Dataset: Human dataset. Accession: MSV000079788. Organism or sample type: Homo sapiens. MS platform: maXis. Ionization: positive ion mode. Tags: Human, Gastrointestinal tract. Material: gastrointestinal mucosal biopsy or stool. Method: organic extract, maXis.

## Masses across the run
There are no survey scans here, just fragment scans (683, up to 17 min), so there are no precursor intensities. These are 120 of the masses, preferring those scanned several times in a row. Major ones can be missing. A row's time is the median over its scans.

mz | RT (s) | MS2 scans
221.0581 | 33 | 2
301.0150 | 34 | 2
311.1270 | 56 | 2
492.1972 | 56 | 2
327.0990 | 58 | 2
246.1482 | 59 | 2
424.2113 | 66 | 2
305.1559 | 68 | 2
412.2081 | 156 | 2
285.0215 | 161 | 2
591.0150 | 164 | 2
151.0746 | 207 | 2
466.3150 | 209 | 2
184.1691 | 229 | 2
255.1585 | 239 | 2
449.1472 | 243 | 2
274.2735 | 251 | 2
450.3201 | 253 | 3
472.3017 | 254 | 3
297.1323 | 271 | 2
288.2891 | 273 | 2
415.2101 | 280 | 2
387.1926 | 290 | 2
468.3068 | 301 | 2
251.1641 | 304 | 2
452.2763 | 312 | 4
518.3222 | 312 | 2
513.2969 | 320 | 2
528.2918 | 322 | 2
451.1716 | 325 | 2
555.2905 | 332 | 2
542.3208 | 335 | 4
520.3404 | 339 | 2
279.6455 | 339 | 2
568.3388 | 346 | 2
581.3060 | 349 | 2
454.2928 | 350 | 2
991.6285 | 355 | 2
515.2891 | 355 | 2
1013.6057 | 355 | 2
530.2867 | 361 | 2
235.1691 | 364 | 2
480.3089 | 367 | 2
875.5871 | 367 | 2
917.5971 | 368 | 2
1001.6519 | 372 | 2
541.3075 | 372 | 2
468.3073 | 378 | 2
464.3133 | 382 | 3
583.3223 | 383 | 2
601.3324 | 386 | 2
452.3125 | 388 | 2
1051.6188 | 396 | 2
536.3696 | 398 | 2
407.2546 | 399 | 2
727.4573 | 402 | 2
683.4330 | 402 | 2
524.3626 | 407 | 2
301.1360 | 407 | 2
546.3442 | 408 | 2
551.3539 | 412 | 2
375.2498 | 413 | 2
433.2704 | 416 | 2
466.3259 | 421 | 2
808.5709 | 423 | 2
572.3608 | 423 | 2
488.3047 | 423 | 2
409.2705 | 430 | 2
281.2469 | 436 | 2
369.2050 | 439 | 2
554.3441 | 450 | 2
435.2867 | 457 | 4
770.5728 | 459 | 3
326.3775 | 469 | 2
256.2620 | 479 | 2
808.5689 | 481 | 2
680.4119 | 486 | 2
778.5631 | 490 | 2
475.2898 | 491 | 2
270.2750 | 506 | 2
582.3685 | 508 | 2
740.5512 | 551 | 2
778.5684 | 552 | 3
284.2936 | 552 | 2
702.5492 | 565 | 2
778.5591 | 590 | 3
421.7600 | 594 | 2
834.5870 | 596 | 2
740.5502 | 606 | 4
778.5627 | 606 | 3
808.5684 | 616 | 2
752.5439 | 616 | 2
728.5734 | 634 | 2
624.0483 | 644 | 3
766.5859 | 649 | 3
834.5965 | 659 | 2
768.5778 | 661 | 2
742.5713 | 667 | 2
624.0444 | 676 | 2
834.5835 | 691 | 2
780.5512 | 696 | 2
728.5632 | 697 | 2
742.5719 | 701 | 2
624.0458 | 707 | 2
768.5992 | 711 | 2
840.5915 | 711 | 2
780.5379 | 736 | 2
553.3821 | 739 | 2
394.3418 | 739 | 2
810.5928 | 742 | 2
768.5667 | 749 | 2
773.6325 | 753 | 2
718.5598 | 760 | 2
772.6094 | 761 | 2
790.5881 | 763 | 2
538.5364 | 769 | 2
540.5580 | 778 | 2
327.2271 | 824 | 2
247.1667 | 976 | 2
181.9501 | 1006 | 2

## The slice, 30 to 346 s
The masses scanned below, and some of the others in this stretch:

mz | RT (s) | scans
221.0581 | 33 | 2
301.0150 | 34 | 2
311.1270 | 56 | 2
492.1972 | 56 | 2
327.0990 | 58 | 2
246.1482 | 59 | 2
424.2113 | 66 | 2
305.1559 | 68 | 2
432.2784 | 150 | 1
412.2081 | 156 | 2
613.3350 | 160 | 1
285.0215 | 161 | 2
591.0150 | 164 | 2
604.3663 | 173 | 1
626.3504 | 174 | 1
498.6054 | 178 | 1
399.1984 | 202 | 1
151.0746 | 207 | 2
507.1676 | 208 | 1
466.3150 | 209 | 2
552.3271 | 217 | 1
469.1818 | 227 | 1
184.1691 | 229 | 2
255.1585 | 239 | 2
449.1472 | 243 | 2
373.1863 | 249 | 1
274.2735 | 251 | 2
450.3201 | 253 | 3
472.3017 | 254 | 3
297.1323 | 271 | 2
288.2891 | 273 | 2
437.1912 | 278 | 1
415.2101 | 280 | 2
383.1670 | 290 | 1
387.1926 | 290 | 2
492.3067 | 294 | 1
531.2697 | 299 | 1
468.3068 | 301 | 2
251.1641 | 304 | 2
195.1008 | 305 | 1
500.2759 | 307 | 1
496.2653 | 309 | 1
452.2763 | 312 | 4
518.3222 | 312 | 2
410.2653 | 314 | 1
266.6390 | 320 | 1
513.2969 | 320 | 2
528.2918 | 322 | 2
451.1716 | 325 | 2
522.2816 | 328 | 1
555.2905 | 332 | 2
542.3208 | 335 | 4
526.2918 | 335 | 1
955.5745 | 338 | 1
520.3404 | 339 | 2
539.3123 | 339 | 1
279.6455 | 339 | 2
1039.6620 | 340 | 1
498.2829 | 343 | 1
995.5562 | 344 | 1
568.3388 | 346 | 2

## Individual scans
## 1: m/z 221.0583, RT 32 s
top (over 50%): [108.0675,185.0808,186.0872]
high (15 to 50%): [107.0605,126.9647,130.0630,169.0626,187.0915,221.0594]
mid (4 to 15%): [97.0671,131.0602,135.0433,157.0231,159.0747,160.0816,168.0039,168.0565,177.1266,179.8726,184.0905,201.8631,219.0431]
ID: Likely formula C10H9ClN4 ([M+H]+, ion C10H10ClN4+). Estimated probability 0.82.
Candidates for C10H9ClN4 [M+H]+, with the chance of each:
  Cc1cc2cc3n(c2nn1)N=C(Cl)CC3 21%
  not listed 79%
Peak assignments:
  m/z 107.0605 C6H7N2+
  m/z 108.0675 C6H8N2+•
  m/z 131.0602 C8H7N2+ (C2H3ClN2 lost)
  m/z 169.0626 C10H7N3+•
  m/z 185.0808 C10H9N4+ (HCl lost)
  m/z 221.0594 C10H10ClN4+ precursor

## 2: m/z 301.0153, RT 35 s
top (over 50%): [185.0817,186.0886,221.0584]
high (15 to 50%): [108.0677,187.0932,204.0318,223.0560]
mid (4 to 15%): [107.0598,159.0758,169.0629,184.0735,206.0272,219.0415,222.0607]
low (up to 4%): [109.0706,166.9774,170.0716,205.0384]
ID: Ranked ion formulas (unconfirmed): C10H10ClN4O3S+, score 0.16. Losses from the precursor: SO3 to 221.0584.

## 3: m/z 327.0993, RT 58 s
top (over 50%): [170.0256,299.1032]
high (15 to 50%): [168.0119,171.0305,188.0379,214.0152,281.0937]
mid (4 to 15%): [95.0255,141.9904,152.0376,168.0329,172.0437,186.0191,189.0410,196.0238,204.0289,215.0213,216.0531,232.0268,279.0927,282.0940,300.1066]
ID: Losses from the precursor: CO to 299.1032, CH2O2 to 281.0937.

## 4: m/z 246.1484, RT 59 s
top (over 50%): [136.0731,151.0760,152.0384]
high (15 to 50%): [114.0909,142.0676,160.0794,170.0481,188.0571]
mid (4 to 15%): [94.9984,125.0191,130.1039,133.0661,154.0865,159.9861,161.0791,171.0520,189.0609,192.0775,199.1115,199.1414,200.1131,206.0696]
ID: By mass alone: 154.0865 C8H12NO2+.

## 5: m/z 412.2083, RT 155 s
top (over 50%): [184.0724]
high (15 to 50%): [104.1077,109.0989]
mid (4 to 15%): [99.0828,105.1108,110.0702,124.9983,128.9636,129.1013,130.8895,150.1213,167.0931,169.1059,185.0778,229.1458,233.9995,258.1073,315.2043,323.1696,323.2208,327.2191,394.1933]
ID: Likely formula C17H34NO8P ([M+H]+, ion C17H35NO8P+). Estimated probability 0.76. Class: Glycerophospholipids.
Candidates for C17H34NO8P [M+H]+, with the chance of each:
  CCCCCC(=O)OCC(COP(=O)([O-])OCC[N+](C)(C)C)OC(=O)CC 15%
  CCCCCC(=O)OC(COC(=O)CC)COP(=O)([O-])OCC[N+](C)(C)C 11%
  not listed 74%
Peak assignments:
  m/z 124.9983 C2H6O4P+
  m/z 229.1458 C15H19NO+•
  m/z 258.1073 C8H21NO6P+

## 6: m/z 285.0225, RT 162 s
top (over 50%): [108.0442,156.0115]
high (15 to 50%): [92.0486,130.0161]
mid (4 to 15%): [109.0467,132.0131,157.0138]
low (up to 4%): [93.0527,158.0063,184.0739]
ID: [M+H]+ of C10H9ClN4O2S; best candidate, uncertain: Sulfachloropyridazine, Nc1ccc(S(=O)(=O)Nc2ccc(Cl)nn2)cc1. Estimated probability 0.65. Class: Benzene and substituted derivatives.
Candidates for C10H9ClN4O2S [M+H]+, with the chance of each:
  Sulfachloropyridazine, Nc1ccc(S(=O)(=O)Nc2ccc(Cl)nn2)cc1 65%
  Sulfaclozine, Nc1ccc(S(=O)(=O)Nc2cncc(Cl)n2)cc1 6%
  not listed 29%
Peak assignments:
  m/z 92.0486 C6H6N+
  m/z 108.0442 C6H6NO+
  m/z 130.0161 C4H5ClN3+
  m/z 156.0115 C6H6NO2S+

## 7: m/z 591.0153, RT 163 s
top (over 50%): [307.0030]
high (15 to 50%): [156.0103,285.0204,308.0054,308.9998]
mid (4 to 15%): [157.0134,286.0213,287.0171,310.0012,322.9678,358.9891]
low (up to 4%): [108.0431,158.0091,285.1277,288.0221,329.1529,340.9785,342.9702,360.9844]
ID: Comes out with scan 6, and together they fit one molecule, C10H9ClN4O2S, as [M+H]+ there and [2M+Na]+ here. So this ion is probably C20H18Cl2N8NaO4S2+.

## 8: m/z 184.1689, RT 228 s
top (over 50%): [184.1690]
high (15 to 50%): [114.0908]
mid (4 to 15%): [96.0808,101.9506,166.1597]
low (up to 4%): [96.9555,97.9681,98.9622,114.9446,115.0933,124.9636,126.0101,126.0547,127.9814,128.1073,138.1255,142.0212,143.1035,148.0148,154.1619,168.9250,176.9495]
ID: Likely formula C11H21NO ([M+H]+, ion C11H22NO+). Estimated probability 0.91.
Peak assignments:
  m/z 96.0808 C6H10N+ (C5H12O lost)
  m/z 114.0908 C6H12NO+ (C5H10 lost)
  m/z 128.1073 C7H14NO+ (C4H8 lost)
  m/z 184.1690 C11H22NO+ precursor

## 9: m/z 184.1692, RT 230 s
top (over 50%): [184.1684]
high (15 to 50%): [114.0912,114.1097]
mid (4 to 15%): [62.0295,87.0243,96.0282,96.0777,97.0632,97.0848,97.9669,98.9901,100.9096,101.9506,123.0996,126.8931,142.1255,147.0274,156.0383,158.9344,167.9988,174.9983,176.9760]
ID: Likely formula C11H21NO ([M+H]+, ion C11H22NO+).

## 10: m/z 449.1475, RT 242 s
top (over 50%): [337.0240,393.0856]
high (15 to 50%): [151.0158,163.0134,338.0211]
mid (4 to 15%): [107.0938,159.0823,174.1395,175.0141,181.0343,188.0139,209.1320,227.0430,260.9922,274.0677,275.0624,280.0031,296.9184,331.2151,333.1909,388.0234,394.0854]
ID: Ranked ion formulas (unconfirmed): C20H25N4O6S+, score 0.11. Losses from the precursor: C4H8 to 393.0856.

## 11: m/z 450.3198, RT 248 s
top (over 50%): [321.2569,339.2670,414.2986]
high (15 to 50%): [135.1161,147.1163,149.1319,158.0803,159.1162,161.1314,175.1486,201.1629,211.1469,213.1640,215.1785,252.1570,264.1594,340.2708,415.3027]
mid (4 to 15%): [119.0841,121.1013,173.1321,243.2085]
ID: glycodeoxycholic acid, C26H43NO5, [M+H]+, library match (level 2). SMILES CC(CCC(=O)NCC(=O)O)C1CCC2C3CCC4CC(O)CCC4(C)C3CC(O)C12C Could also be Glycoursodeoxycholic acid (CC(CCC(=O)NCC(=O)O)C1CCC2C3C(O)CC4CC(O)CCC4(C)C3CCC12C).
Peak assignments:
  m/z 119.0841 C9H11+
  m/z 121.1013 C9H13+
  m/z 135.1161 C10H15+
  m/z 147.1163 C11H15+
  m/z 149.1319 C11H17+
  m/z 158.0803 C7H12NO3+
  m/z 159.1162 C12H15+
  m/z 161.1314 C12H17+
  m/z 173.1321 C13H17+
  m/z 201.1629 C15H21+
  m/z 211.1469 C16H19+
  m/z 213.1640 C16H21+
  m/z 215.1785 C16H23+
  m/z 243.2085 C18H27+
  m/z 252.1570 C14H22NO3+
  m/z 321.2569 C24H33+
  m/z 339.2670 C24H35O+
  m/z 414.2986 C26H40NO3+ (2 H2O lost)

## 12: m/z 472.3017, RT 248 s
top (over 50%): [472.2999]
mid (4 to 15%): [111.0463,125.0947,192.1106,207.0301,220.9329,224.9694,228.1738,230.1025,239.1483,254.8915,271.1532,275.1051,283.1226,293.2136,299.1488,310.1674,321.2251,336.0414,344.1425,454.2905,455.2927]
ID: Elutes with scan 11, and together they fit one molecule, C26H43NO5, as [M+H]+ there and [M+Na]+ here. From this scan alone: Tentatively Glycohyodeoxycholic acid, CC(CCC(=O)NCC(=O)O)C1CCC2C3CC(O)C4CC(O)CCC4(C)C3CCC12C or a related isomer (C26H43NO5, [M+Na]+).

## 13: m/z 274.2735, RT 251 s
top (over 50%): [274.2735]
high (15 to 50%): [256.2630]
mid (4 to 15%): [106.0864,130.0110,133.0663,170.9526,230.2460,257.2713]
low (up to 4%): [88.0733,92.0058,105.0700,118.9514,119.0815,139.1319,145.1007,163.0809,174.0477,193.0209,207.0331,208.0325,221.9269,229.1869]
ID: Composition C16H36NO2+; not identified further.

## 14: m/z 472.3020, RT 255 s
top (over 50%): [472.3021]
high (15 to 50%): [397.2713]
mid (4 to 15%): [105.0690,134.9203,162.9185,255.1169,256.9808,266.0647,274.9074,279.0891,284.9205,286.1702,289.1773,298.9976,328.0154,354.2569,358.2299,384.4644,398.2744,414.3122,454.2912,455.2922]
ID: Comes out with scan 11, and together they fit one molecule, C26H43NO5, as [M+H]+ there and [M+Na]+ here. Going by this scan only: Tentatively Glycohyodeoxycholic acid, CC(CCC(=O)NCC(=O)O)C1CCC2C3CC(O)C4CC(O)CCC4(C)C3CCC12C or a related isomer (C26H43NO5, [M+Na]+).

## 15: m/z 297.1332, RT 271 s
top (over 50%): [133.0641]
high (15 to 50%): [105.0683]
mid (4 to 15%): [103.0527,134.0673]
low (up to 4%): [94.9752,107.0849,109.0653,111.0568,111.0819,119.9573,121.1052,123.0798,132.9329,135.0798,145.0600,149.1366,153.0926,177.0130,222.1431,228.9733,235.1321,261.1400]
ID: Likely formula C15H20O6 ([M+H]+, ion C15H21O6+). Estimated probability 0.90.
Peak assignments:
  m/z 103.0527 C8H7+
  m/z 105.0683 C8H9+
  m/z 133.0641 C9H9O+

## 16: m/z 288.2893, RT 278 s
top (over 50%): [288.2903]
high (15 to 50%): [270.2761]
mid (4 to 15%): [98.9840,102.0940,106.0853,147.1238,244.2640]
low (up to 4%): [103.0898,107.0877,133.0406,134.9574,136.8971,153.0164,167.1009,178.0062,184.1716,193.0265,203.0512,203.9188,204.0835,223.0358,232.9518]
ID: Composition C17H38NO2+; not identified further.

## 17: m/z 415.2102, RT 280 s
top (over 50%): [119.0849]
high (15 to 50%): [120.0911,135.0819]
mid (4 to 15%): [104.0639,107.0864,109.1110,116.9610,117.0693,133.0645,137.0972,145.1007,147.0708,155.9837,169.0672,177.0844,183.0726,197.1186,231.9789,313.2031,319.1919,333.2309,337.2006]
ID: Best ion formula, uncertain: C22H32NaO6+. Estimated probability 0.54.
Peak assignments:
  m/z 117.0693 C9H9+
  m/z 119.0849 C9H11+
  m/z 133.0645 C9H9O+
  m/z 145.1007 C11H13+
  m/z 337.2006 C19H29O5+ (C3H3NaO lost)

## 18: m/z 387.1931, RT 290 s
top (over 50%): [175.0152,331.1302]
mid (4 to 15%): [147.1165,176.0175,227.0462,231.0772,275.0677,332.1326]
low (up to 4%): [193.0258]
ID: Best ion formula, uncertain: C19H32O6P+. Estimated probability 0.66.
Candidates for C19H31O6P [M+H]+, with the chance of each:
  CC(C)(C)c1ccc(OP2(=O)OCC(CO)(CO)CO2)c(C(C)(C)C)c1 (in silico) 18%
  not listed 82%
Peak assignments:
  m/z 147.1165 C11H15+
  m/z 175.0152 C6H8O4P+
  m/z 227.0462 C10H12O4P+
  m/z 231.0772 C10H16O4P+
  m/z 275.0677 C11H16O6P+
  m/z 331.1302 C15H24O6P+ (C4H8 lost)

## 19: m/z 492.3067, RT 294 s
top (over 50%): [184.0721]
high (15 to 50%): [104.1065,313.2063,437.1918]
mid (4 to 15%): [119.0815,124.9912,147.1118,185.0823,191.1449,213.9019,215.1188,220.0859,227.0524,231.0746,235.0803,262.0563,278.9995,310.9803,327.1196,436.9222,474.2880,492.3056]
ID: [M+H]+ of LPC 16:2, C24H46NO7P (rule-based lipid annotation). The chain is known only by its carbons and double bonds.
Peak assignments:
  m/z 104.1065 C5H14NO+
  m/z 185.0823 C12H11NO+•
  m/z 492.3056 C24H47NO7P+ precursor

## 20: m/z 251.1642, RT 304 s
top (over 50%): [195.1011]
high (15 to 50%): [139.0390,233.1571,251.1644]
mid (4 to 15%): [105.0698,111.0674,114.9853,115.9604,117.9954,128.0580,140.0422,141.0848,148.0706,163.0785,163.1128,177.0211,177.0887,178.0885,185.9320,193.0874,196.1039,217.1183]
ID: Likely formula C15H22O3 ([M+H]+, ion C15H23O3+). This scan alone may not settle the call. Estimated probability 0.71.
Peak assignments:
  m/z 105.0698 C8H9+
  m/z 139.0390 C7H7O3+
  m/z 195.1011 C11H15O3+ (C4H8 lost)
  m/z 251.1644 C15H23O3+ precursor

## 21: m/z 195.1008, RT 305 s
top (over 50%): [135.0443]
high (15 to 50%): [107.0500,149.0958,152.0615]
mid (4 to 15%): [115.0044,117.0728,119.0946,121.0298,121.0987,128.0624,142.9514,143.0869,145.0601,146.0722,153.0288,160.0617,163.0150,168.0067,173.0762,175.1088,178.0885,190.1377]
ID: Composition C11H15O3+; not identified further. Possibly formed in the source. Estimated probability 0.98.
Peak assignments:
  m/z 135.0443 C8H7O2+ (C3H8O lost)
  m/z 146.0722 C10H10O+•
  m/z 149.0958 C10H13O+ (CH2O2 lost)

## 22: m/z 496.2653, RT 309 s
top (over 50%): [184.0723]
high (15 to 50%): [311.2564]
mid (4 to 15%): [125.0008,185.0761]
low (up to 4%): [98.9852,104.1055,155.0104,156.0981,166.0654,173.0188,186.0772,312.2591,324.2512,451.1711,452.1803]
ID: Tentatively the lipid LPS 16:1 (C22H42NO9P, [M+H]+). Estimated probability 0.55.
Peak assignments:
  m/z 311.2564 C19H35O3+

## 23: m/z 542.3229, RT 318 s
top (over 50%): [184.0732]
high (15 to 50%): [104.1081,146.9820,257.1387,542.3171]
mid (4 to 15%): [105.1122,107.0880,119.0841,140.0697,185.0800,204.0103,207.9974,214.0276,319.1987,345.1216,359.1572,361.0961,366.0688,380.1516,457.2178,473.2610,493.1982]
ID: Likely formula C28H48NO7P ([M+H]+, ion C28H49NO7P+).

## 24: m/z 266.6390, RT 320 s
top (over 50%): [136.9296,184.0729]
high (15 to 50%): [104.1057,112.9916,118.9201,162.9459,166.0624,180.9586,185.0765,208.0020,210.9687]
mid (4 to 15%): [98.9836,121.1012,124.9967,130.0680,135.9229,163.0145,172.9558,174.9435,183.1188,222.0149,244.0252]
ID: Unassigned.

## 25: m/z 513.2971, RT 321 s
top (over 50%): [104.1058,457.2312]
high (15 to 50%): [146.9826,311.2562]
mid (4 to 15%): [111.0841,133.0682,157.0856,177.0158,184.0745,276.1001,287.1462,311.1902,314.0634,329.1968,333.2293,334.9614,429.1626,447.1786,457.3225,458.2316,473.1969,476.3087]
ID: Losses from the precursor: C4H8 to 457.2312. By mass alone: 157.0856 C8H13O3+, 104.1058 C5H14NO+.

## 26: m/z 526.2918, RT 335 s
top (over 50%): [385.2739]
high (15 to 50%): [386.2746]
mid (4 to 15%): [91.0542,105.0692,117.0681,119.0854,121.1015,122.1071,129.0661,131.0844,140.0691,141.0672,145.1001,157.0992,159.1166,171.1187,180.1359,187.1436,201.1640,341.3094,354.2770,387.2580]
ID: Composition C27H45NO7P+; not identified further. Estimated probability 0.97.
Peak assignments:
  m/z 91.0542 C7H7+
  m/z 105.0692 C8H9+
  m/z 119.0854 C9H11+
  m/z 121.1015 C9H13+
  m/z 131.0844 C10H11+
  m/z 140.0691 C7H10NO2+
  m/z 141.0672 C4H14O3P+
  m/z 145.1001 C11H13+
  m/z 159.1166 C12H15+
  m/z 201.1640 C15H21+
  m/z 385.2739 C25H37O3+

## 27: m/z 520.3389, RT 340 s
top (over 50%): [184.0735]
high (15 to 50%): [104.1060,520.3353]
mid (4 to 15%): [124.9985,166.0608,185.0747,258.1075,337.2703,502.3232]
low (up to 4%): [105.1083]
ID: Lipid: LPC 18:2 (C26H50NO7P, [M+H]+).
Peak assignments:
  m/z 104.1060 C5H14NO+
  m/z 124.9985 C2H6O4P+
  m/z 258.1075 C8H21NO6P+
  m/z 337.2703 C21H37O3+
  m/z 502.3232 C26H49NO6P+ (H2O lost)
  m/z 520.3353 C26H51NO7P+ precursor

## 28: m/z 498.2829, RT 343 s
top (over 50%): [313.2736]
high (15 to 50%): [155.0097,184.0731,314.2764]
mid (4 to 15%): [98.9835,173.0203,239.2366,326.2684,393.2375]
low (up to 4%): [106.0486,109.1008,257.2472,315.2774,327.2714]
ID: Composition C22H45NO9P+; not identified further. Estimated probability 1.00.
Peak assignments:
  m/z 98.9835 H4O4P+
  m/z 155.0097 C3H8O5P+
  m/z 173.0203 C3H10O6P+
  m/z 239.2366 C16H31O+
  m/z 313.2736 C19H37O3+
  m/z 326.2684 C19H36NO3+
  m/z 393.2375 C19H38O6P+

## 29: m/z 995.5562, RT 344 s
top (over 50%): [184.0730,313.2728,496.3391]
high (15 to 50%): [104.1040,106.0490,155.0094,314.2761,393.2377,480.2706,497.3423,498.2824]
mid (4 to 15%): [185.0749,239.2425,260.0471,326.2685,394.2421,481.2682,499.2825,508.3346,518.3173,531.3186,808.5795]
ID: Tentatively the lipid LPS 16:0 (C22H44NO9P, [2M+H]+). Another ion of the same compound would help confirm this. Estimated probability 0.56.
Peak assignments:
  m/z 106.0490 C3H8NO3+
  m/z 155.0094 C3H8O5P+
  m/z 313.2728 C19H37O3+
  m/z 326.2685 C19H36NO3+

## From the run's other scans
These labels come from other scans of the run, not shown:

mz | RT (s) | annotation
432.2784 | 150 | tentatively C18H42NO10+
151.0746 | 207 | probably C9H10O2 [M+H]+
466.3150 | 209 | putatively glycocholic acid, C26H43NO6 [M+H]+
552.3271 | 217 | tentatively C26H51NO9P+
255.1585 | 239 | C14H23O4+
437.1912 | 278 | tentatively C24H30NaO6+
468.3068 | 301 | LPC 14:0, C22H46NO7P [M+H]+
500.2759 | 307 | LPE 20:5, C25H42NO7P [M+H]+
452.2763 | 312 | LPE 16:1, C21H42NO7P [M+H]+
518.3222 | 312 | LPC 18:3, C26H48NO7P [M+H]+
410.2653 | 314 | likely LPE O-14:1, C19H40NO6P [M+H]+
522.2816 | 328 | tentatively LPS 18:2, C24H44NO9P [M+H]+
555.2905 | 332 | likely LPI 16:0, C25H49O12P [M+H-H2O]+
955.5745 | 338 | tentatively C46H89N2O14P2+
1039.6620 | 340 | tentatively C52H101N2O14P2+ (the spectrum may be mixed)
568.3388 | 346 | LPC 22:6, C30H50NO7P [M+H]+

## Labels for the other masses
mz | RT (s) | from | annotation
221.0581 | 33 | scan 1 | probably C10H9ClN4 [M+H]+
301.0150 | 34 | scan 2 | not assigned
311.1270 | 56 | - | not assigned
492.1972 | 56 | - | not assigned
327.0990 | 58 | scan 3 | not assigned
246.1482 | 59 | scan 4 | not assigned
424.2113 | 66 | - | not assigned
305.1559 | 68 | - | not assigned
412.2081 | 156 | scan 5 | probably C17H34NO8P [M+H]+
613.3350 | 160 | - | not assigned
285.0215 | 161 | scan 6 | tentatively Sulfachloropyridazine, C10H9ClN4O2S [M+H]+, often an added standard
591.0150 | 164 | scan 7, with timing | probably [2M+Na]+ of the molecule that gives 285.0215 (tentatively Sulfachloropyridazine), often an added standard
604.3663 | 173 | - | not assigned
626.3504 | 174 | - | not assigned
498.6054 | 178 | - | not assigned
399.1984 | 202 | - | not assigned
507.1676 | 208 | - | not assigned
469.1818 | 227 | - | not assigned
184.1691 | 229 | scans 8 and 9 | probably C11H21NO [M+H]+
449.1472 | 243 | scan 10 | not assigned
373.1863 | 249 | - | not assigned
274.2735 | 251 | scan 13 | probably C16H36NO2+
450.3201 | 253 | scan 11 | putatively glycodeoxycholic acid or an isomer, C26H43NO5 [M+H]+
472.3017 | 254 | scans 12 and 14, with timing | tentatively Glycohyodeoxycholic acid or an isomer, C26H43NO5 [M+Na]+, though it may just be [M+Na]+ of the molecule that gives 450.3201 (putatively glycodeoxycholic acid or an isomer)
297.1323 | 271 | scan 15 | probably C15H20O6 [M+H]+
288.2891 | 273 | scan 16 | probably C17H38NO2+
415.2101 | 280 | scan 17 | tentatively C22H32NaO6+
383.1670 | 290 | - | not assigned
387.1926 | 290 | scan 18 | tentatively C19H32O6P+
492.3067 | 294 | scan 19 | LPC 16:2, C24H46NO7P [M+H]+
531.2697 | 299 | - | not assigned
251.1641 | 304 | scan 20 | probably C15H22O3 [M+H]+
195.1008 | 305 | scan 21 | C11H15O3+
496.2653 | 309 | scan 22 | tentatively LPS 16:1, C22H42NO9P [M+H]+
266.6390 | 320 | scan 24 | not assigned
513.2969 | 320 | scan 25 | not assigned
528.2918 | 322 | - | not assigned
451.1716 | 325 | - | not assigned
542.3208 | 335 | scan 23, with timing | probably C28H48NO7P [M+H]+, though it may just be [M+Na]+ of the molecule that gives 520.3404 (LPC 18:2)
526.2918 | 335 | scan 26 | C27H45NO7P+
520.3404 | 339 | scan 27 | LPC 18:2, C26H50NO7P [M+H]+
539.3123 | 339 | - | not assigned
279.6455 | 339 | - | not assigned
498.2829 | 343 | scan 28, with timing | probably [M+H]+ of the molecule that gives 995.5562 (tentatively LPS 16:0)
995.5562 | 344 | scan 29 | tentatively LPS 16:0, C22H44NO9P [2M+H]+

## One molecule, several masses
- At 161 s, 2 masses probably come from one molecule, tentatively Sulfachloropyridazine (C10H9ClN4O2S), often an added standard: 285.0215 [M+H]+ and 591.0150 [2M+Na]+.
- At 344 s, 2 masses probably come from one molecule, tentatively LPS 16:0 (C22H44NO9P): 995.5562 [2M+H]+ and 498.2829 [M+H]+.